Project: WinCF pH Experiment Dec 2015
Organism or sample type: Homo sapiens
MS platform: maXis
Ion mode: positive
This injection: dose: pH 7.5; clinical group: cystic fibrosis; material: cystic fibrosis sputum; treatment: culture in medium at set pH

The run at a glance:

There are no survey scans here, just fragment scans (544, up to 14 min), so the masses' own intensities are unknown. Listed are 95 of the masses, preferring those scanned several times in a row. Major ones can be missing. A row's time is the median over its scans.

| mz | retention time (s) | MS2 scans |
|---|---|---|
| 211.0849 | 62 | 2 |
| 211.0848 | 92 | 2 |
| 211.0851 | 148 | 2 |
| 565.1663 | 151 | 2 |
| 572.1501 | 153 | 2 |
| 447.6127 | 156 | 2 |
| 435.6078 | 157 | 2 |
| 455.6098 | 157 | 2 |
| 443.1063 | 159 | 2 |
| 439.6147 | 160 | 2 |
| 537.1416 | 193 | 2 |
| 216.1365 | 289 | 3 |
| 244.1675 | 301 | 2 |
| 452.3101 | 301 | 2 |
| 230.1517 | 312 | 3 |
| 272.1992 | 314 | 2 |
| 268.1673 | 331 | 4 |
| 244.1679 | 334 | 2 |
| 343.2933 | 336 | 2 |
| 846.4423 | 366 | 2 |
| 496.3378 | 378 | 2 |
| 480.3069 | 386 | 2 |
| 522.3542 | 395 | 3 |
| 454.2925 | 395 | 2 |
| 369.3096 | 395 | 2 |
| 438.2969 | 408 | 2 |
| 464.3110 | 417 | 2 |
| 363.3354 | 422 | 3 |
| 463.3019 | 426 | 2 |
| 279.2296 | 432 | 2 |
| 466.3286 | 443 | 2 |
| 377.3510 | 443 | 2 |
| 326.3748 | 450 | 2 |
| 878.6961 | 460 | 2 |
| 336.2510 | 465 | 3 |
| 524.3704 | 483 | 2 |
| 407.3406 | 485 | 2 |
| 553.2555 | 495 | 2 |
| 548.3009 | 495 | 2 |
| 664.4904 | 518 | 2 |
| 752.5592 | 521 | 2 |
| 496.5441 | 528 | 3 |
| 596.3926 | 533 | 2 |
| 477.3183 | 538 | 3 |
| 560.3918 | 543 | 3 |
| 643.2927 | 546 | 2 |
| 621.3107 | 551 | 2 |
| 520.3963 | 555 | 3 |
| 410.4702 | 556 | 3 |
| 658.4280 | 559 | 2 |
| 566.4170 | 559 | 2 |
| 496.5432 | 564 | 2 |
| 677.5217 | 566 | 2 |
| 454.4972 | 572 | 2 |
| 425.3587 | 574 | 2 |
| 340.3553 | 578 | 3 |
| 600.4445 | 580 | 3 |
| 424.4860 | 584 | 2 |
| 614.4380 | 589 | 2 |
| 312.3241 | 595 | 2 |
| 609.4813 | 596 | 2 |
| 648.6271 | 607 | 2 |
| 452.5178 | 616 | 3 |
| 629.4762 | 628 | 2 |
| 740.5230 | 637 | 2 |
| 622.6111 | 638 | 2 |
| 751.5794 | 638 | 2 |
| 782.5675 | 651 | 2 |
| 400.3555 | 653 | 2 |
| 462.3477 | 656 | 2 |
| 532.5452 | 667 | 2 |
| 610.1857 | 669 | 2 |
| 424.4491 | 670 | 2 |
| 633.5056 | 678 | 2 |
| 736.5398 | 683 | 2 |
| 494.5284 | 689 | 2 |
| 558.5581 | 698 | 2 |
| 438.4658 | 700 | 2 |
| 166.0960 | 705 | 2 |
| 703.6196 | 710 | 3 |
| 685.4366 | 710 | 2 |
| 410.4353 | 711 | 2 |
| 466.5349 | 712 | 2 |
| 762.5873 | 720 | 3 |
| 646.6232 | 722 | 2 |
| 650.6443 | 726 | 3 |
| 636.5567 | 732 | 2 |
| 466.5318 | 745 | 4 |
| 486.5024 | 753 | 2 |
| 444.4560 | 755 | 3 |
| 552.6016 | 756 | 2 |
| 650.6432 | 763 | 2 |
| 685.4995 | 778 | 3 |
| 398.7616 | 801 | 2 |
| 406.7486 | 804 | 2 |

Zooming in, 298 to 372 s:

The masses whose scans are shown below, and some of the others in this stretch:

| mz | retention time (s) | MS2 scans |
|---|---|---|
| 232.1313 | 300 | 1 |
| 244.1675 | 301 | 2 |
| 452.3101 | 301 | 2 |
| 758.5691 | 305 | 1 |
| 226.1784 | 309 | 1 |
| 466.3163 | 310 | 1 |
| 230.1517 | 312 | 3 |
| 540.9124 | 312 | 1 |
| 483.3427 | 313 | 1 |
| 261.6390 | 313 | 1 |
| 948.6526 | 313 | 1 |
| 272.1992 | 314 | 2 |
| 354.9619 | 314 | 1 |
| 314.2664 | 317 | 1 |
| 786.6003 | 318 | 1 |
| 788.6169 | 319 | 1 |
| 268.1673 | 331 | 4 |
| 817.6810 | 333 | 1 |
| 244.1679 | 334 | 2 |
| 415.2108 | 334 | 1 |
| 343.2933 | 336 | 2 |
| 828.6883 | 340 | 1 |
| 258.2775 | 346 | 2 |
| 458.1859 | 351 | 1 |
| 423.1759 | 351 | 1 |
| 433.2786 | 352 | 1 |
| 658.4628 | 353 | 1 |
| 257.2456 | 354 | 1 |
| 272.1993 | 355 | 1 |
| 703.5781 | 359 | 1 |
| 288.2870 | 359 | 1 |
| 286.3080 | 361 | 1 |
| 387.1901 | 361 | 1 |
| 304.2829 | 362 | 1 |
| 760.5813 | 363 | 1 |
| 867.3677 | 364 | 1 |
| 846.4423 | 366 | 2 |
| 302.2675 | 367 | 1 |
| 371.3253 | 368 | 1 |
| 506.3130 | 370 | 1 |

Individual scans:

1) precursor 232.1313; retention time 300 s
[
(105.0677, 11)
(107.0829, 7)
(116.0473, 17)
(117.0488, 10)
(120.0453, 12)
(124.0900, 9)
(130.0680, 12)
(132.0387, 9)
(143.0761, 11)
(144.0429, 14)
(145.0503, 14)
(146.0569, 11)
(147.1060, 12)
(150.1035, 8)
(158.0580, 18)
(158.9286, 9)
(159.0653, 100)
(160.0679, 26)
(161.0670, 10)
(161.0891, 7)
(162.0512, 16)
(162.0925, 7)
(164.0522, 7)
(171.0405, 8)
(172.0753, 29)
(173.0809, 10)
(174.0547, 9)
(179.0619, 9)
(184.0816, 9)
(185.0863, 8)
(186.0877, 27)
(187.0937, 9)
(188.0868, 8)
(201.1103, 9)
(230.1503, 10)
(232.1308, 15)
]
Ion C14H18NO2+, likely [M+H]+ of C14H17NO2; structure open. Much of the strong signal is not assigned to this ion.

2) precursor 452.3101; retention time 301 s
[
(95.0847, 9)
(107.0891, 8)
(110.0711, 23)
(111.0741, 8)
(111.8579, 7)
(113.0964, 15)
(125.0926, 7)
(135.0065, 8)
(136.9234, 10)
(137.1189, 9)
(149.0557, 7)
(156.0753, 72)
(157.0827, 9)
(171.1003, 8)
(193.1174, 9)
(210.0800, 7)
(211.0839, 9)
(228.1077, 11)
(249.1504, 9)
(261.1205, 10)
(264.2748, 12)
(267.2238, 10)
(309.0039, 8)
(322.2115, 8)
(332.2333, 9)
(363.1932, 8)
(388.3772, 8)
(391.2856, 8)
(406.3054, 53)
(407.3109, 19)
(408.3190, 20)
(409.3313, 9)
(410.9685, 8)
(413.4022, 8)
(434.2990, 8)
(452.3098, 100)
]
Ion C24H42N3O5+, likely [M+H]+ of C24H41N3O5; structure open. (p = 0.72).
Candidates for C24H41N3O5 [M+H]+, with the chance of each: O=C(O)CCCCCCCCCCCCCCCCC(=O)NC(Cc1cnc[nH]1)C(=O)O (in silico), p=11% | none of these, p=89%
Fragment ions: 95.0847: C7H11+ | 110.0711: C5H8N3+ | 113.0964: C7H13O+ | 149.0557: C4H9N2O4+ | 156.0753: C6H10N3O2+ | 171.1003: C9H15O3+ | 193.1174: C7H17N2O4+ | 211.0839: C10H13NO4+• | 322.2115: C17H28N3O3+ | 406.3054: C23H40N3O3+ (loss of CH2O2) | 408.3190: C23H42N3O3+ (loss of CO2) | 434.2990: C24H40N3O4+ (loss of H2O) | 452.3098: C24H42N3O5+ (precursor)

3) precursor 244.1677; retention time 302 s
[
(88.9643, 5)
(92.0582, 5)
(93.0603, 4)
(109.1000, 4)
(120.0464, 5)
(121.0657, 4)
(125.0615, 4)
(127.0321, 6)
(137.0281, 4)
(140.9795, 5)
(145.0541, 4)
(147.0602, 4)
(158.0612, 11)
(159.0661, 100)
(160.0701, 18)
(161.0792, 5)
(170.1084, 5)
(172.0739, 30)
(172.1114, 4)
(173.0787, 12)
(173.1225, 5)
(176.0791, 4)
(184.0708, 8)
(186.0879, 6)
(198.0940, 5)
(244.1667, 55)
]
Ion C16H22NO+, likely [M+H]+ of C16H21NO; structure open. This scan alone may not settle the call. (p = 0.75).
Fragment ions: 109.1000: C8H13+ | 159.0661: C10H9NO+• | 172.0739: C11H10NO+ (loss of C5H12) | 172.1114: C12H14N+ (loss of C4H8O) | 244.1667: C16H22NO+ (precursor)

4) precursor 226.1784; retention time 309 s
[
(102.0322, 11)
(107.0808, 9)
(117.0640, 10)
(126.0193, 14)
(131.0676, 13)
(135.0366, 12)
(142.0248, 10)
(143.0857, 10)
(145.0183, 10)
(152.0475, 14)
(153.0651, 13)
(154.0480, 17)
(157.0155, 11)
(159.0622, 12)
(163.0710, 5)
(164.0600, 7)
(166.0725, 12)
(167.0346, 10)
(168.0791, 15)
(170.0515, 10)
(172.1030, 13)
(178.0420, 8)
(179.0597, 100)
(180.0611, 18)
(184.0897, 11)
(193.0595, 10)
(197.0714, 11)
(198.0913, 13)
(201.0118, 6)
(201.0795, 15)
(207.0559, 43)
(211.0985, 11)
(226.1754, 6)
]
Unassigned.

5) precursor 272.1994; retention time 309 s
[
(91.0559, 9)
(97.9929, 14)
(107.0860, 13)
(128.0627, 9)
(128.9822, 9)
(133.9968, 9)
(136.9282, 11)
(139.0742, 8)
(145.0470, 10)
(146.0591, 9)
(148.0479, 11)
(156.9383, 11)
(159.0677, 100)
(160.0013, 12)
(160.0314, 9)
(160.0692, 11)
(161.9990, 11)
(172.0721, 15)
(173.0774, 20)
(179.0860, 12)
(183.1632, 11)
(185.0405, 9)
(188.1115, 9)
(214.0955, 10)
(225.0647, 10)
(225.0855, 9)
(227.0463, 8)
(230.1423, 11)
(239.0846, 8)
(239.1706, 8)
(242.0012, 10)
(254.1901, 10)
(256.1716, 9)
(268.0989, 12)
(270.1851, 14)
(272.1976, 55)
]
Ion C18H26NO+, likely [M+H]+ of C18H25NO; structure open.

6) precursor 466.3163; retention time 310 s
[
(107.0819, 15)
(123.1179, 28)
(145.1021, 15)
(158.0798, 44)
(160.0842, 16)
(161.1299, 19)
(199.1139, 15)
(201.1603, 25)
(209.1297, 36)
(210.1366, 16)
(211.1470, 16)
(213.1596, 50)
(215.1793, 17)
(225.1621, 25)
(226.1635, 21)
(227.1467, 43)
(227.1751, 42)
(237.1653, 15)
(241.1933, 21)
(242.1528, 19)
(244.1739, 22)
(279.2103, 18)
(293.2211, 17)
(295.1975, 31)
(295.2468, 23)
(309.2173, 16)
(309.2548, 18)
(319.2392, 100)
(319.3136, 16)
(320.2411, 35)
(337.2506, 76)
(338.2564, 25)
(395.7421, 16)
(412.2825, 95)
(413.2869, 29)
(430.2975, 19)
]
Tentative composition C26H44NO6+.

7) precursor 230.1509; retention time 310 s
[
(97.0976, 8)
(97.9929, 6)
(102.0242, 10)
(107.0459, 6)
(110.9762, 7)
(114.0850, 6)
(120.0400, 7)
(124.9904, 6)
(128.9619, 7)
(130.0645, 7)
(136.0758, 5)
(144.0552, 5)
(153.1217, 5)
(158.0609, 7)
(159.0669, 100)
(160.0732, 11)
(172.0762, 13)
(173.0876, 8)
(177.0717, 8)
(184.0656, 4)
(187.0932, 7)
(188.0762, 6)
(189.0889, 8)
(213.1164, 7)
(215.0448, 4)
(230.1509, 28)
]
Ion C15H20NO+, likely [M+H]+ of C15H19NO; structure open. This scan alone may not settle the call. (p = 0.91).
Candidates for C15H19NO [M+H]+, with the chance of each: 2-hexyl-1H-quinolin-4-one, CCCCCCc1cc(=O)c2ccccc2[nH]1 (in silico), p=17% | 2-(2,3-dimethylbutyl)quinoline-4-one, CC(C)C(C)Cc1cc(=O)c2ccccc2[nH]1, p=6% | none of these, p=77%
Fragment ions: 130.0645: C9H8N+ | 136.0758: C8H10NO+ (loss of C7H10) | 159.0669: C10H9NO+• | 172.0762: C11H10NO+ (loss of C4H10) | 230.1509: C15H20NO+ (precursor)

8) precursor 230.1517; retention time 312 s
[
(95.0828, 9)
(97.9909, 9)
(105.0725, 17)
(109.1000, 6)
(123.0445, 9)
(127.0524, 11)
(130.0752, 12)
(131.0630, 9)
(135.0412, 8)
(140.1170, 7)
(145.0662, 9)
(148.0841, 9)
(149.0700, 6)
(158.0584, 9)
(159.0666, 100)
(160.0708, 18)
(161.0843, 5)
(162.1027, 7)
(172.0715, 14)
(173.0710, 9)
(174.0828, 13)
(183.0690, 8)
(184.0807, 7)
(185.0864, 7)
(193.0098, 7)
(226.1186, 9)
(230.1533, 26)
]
Ion C15H20NO+, likely [M+H]+ of C15H19NO; structure open. (p = 0.86).
Candidates for C15H19NO [M+H]+, with the chance of each: 2-hexyl-1H-quinolin-4-one, CCCCCCc1cc(=O)c2ccccc2[nH]1 (in silico), p=13% | 2-(2,3-dimethylbutyl)quinoline-4-one, CC(C)C(C)Cc1cc(=O)c2ccccc2[nH]1, p=4% | none of these, p=83%
Fragment ions: 109.1000: C8H13+ | 158.0584: C10H8NO+ (loss of C5H12) | 159.0666: C10H9NO+• | 230.1533: C15H20NO+ (precursor)

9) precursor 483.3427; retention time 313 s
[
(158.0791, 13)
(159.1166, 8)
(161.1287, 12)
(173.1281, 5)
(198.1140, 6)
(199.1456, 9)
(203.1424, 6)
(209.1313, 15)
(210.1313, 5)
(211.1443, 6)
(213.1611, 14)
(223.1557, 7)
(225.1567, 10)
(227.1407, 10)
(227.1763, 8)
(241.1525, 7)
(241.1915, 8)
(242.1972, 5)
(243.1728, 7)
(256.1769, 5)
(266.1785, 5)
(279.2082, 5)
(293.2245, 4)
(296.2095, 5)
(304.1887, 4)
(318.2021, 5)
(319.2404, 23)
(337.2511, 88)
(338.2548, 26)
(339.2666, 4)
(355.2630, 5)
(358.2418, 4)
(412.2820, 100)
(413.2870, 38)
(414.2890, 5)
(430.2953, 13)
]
Formula C26H43NO6, ion [M+NH4]+. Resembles glycocholic acid (C1(O)CCC2(C)C(C1)CC(O)C1C2CC(O)C2(C)C(C(C)CCC(=O)NCC(=O)O)CCC12) but not peak for peak; possibly an isomer.
Fragment ions: 159.1166: C12H15+ | 161.1287: C7H17N2O2+ | 209.1313: C16H17+ | 211.1443: C11H19N2O2+ | 227.1407: C16H19O+ | 241.1915: C13H25N2O2+ | 243.1728: C17H23O+ | 319.2404: C24H31+ | 337.2511: C24H33O+ | 412.2820: C26H38NO3+ | 430.2953: C26H40NO4+ (loss of 2 H2O + NH3)

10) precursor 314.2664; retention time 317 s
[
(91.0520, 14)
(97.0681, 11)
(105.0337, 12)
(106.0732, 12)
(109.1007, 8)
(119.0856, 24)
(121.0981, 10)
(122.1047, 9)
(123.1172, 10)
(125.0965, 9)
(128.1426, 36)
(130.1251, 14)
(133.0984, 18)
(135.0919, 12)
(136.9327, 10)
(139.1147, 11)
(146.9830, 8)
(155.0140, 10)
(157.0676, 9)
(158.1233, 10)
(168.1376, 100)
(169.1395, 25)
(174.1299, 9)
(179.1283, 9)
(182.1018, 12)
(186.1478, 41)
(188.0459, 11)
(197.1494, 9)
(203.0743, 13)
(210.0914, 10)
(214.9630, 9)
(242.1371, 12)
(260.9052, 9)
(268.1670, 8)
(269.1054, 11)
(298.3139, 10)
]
The ion is C18H36NO3+. (p = 0.97).
Fragment ions: 105.0337: C7H5O+ | 109.1007: C8H13+ | 119.0856: C9H11+ | 123.1172: C9H15+ | 125.0965: C8H13O+ | 128.1426: C8H18N+ | 168.1376: C10H18NO+ | 186.1478: C10H20NO2+

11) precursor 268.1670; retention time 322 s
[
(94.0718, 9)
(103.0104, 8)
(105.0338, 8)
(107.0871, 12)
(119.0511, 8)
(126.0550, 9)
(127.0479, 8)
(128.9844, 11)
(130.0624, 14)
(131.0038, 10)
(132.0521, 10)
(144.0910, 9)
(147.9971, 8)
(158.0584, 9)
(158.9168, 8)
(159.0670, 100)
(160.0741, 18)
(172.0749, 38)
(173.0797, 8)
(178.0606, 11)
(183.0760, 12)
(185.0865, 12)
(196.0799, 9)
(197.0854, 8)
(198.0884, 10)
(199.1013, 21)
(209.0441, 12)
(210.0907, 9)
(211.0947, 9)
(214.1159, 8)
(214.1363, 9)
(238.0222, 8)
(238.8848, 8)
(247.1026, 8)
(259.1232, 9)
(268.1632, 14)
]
Ion C18H22NO+, likely [M+H]+ of C18H21NO; structure open. (p = 0.80).
Candidates for C18H21NO [M+H]+, with the chance of each: CCCCC=C1CC1c1[nH]c2ccccc2c(=O)c1C, p=11% | CCCC(C)=C1CC1c1[nH]c2ccccc2c(=O)c1C, p=11% | 2-nona-3,6-dienyl-1H-quinolin-4-one, CCC=CCC=CCCc1cc(=O)c2ccccc2[nH]1, p=7% | none of these, p=71%
Fragment ions: 105.0338: C7H5O+ | 158.0584: C10H8NO+ | 159.0670: C10H9NO+• | 160.0741: C10H10NO+ | 172.0749: C11H10NO+ (loss of C7H12) | 210.0907: C14H12NO+ (loss of C4H10)

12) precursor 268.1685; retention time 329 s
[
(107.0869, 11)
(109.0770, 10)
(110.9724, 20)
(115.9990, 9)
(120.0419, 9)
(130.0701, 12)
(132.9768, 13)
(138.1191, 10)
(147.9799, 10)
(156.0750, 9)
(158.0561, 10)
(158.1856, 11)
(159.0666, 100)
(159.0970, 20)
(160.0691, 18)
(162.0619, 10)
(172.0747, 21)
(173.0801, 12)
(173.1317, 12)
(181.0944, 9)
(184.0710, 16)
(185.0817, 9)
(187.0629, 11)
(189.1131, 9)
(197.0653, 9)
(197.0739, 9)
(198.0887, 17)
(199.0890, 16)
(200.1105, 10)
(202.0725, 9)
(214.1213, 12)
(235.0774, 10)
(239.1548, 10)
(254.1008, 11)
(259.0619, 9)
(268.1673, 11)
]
Ion C18H22NO+, likely [M+H]+ of C18H21NO; structure open. Much of the strong signal is not assigned to this ion.

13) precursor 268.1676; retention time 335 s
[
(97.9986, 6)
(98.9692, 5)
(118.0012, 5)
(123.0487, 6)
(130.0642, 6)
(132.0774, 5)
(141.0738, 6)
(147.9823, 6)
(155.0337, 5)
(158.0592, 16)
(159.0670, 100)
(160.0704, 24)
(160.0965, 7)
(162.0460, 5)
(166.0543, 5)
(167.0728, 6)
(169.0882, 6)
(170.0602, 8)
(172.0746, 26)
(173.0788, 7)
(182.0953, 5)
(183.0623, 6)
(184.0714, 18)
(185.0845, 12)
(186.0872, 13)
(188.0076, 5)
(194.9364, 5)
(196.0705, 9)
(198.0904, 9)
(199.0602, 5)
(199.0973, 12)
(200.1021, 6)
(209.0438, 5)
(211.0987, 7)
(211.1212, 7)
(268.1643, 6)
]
Ion C18H22NO+, likely [M+H]+ of C18H21NO; structure open. (p = 0.88).
Fragment ions: 130.0642: C9H8N+ | 158.0592: C10H8NO+ | 159.0670: C10H9NO+• | 170.0602: C11H8NO+ (loss of C7H14) | 172.0746: C11H10NO+ (loss of C7H12) | 182.0953: C13H12N+ (loss of C5H10O) | 198.0904: C13H12NO+ (loss of C5H10) | 199.0973: C13H13NO+•

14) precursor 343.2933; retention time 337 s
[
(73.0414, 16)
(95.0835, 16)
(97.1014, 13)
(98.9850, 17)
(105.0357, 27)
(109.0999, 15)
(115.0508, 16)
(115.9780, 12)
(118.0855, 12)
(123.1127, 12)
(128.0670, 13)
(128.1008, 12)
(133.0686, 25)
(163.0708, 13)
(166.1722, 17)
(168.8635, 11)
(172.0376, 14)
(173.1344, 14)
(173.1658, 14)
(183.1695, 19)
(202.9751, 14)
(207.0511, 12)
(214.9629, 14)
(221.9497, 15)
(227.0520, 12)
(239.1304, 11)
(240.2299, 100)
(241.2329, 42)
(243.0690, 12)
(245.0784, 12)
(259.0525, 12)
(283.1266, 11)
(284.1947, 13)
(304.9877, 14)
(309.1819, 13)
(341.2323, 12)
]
Tentative composition C19H39N2O3+. Much of the strong signal is not assigned to this ion.

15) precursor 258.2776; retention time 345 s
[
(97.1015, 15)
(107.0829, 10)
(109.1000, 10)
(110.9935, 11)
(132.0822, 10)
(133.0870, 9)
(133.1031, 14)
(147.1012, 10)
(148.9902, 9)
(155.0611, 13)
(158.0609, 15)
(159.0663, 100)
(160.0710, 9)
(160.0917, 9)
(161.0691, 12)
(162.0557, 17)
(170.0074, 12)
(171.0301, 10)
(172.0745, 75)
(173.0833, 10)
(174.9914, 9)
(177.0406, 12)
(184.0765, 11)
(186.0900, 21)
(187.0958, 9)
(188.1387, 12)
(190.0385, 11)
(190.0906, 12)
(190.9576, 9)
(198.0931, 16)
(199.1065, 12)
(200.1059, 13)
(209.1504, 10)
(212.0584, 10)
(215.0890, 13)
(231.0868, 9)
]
Tentative composition C16H36NO+. Much of the strong signal is not assigned to this ion.

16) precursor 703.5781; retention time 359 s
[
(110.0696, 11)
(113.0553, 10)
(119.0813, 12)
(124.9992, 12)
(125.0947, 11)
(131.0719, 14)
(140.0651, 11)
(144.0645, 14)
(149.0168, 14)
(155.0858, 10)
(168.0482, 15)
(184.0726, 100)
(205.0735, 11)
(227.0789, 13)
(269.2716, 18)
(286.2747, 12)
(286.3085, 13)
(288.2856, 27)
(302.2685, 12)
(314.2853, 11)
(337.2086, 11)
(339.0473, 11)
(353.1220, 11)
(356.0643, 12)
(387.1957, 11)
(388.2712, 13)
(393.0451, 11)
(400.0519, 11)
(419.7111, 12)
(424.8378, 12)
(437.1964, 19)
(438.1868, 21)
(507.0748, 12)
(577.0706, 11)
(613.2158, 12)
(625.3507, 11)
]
Low-mass fragments fit 155.0858 C12H11+, 144.0645 C6H10NO3+.

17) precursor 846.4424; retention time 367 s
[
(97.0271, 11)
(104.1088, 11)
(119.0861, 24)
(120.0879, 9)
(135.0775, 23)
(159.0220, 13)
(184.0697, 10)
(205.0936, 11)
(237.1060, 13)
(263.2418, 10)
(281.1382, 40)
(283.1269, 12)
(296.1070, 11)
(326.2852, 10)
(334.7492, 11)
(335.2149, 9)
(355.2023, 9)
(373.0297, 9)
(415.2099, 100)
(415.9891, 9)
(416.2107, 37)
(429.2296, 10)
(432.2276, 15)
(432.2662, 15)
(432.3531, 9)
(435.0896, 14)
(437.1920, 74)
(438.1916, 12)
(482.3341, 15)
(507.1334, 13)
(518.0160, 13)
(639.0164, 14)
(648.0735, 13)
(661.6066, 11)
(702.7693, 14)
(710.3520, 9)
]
Tentative composition C48H64NO12+. Another ion of the same compound would help confirm this. (p = 0.60).
Fragment ions: 97.0271: C5H5O2+ | 119.0861: C9H11+ | 281.1382: C15H21O5+ | 296.1070: C21H14NO+ | 326.2852: C23H36N+ | 355.2023: C26H27O+ | 415.2099: C24H31O6+ | 429.2296: C18H37O11+ | 432.2662: C32H34N+ | 435.0896: C20H19O11+ | 437.1920: C26H29O6+ | 438.1916: C25H28NO6+ | 482.3341: C31H46O4+• | 507.1334: C23H25NO12+• | 710.3520: C39H52NO11+

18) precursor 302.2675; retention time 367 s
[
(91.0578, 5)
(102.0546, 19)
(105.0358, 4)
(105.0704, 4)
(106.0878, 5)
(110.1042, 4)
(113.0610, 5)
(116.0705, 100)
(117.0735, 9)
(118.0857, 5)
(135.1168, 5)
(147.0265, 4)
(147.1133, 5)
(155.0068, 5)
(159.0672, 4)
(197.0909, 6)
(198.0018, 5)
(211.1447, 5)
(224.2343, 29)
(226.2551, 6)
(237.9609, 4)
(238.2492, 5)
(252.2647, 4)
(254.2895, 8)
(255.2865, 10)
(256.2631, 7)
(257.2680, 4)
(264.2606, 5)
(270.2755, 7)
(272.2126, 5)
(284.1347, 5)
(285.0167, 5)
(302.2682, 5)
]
The ion is C17H36NO3+. (p = 0.92).
Fragment ions: 102.0546: C4H8NO2+ | 105.0704: C8H9+ | 116.0705: C5H10NO2+ | 118.0857: C5H12NO2+ | 135.1168: C10H15+ | 256.2631: C16H34NO+ (loss of CH2O2) | 302.2682: C17H36NO3+ (precursor)

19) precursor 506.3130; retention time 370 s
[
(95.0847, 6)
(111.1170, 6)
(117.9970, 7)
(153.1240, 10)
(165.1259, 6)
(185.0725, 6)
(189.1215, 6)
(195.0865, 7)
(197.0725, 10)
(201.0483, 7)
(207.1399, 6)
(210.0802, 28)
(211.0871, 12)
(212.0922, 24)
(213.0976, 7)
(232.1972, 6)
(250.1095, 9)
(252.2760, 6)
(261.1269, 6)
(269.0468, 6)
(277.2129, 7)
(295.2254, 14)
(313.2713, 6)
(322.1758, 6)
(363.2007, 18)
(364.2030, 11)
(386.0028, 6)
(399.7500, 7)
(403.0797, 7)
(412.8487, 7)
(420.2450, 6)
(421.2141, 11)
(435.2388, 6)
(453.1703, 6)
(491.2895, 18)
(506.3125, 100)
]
Low-mass fragments fit 111.1170 C8H15+, 95.0847 C7H11+.

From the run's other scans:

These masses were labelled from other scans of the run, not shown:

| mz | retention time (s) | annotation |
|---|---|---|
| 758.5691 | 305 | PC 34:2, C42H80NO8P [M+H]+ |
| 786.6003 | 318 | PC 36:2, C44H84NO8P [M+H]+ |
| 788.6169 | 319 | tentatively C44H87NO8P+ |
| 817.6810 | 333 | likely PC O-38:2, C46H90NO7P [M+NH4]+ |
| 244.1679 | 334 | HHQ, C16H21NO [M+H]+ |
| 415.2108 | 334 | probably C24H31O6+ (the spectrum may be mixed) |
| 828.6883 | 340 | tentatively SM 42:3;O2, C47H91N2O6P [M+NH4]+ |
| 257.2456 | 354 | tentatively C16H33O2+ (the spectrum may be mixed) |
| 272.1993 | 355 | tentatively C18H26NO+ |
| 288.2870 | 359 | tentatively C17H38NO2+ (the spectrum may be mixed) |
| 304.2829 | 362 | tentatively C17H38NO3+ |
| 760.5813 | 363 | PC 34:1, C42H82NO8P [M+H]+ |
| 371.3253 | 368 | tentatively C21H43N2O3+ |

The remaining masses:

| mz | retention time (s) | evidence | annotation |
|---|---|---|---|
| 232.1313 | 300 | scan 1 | probably C14H17NO2 [M+H]+ (the spectrum may be mixed) |
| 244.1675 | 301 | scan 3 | probably C16H21NO [M+H]+ |
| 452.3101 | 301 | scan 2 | probably C24H41N3O5 [M+H]+ |
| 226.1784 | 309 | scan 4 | unknown |
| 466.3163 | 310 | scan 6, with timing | probably [M+H]+ of the molecule that gives 483.3427 (tentatively glycocholic acid or an isomer) |
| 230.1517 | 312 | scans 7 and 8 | probably C15H19NO [M+H]+ |
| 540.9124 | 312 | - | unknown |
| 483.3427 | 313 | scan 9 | tentatively glycocholic acid or an isomer, C26H43NO6 [M+NH4]+ |
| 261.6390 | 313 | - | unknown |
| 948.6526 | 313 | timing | probably [2M+NH4]+ of the molecule that gives 483.3427 (tentatively glycocholic acid or an isomer) |
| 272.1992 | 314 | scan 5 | probably C18H25NO [M+H]+ |
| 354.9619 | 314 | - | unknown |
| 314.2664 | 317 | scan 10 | C18H36NO3+ |
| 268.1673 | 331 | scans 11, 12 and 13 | probably C18H21NO [M+H]+ |
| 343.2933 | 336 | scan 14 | tentatively C19H39N2O3+ (the spectrum may be mixed) |
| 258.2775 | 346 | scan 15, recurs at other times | tentatively C16H36NO+ (the spectrum may be mixed) (perhaps background, or a peak's tail) |
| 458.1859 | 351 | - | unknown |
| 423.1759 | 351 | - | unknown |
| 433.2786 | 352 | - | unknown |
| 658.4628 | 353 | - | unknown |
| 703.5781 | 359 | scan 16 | unknown |
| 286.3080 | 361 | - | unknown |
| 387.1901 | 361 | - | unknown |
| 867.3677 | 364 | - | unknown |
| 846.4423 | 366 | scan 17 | tentatively C48H64NO12+ |
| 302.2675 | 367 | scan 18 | C17H36NO3+ |
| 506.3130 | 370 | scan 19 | unknown |

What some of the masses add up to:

- At 313 s, 3 masses probably come from one molecule, tentatively glycocholic acid or an isomer (C26H43NO6): 483.3427 [M+NH4]+, 466.3163 [M+H]+ and 948.6526 [2M+NH4]+.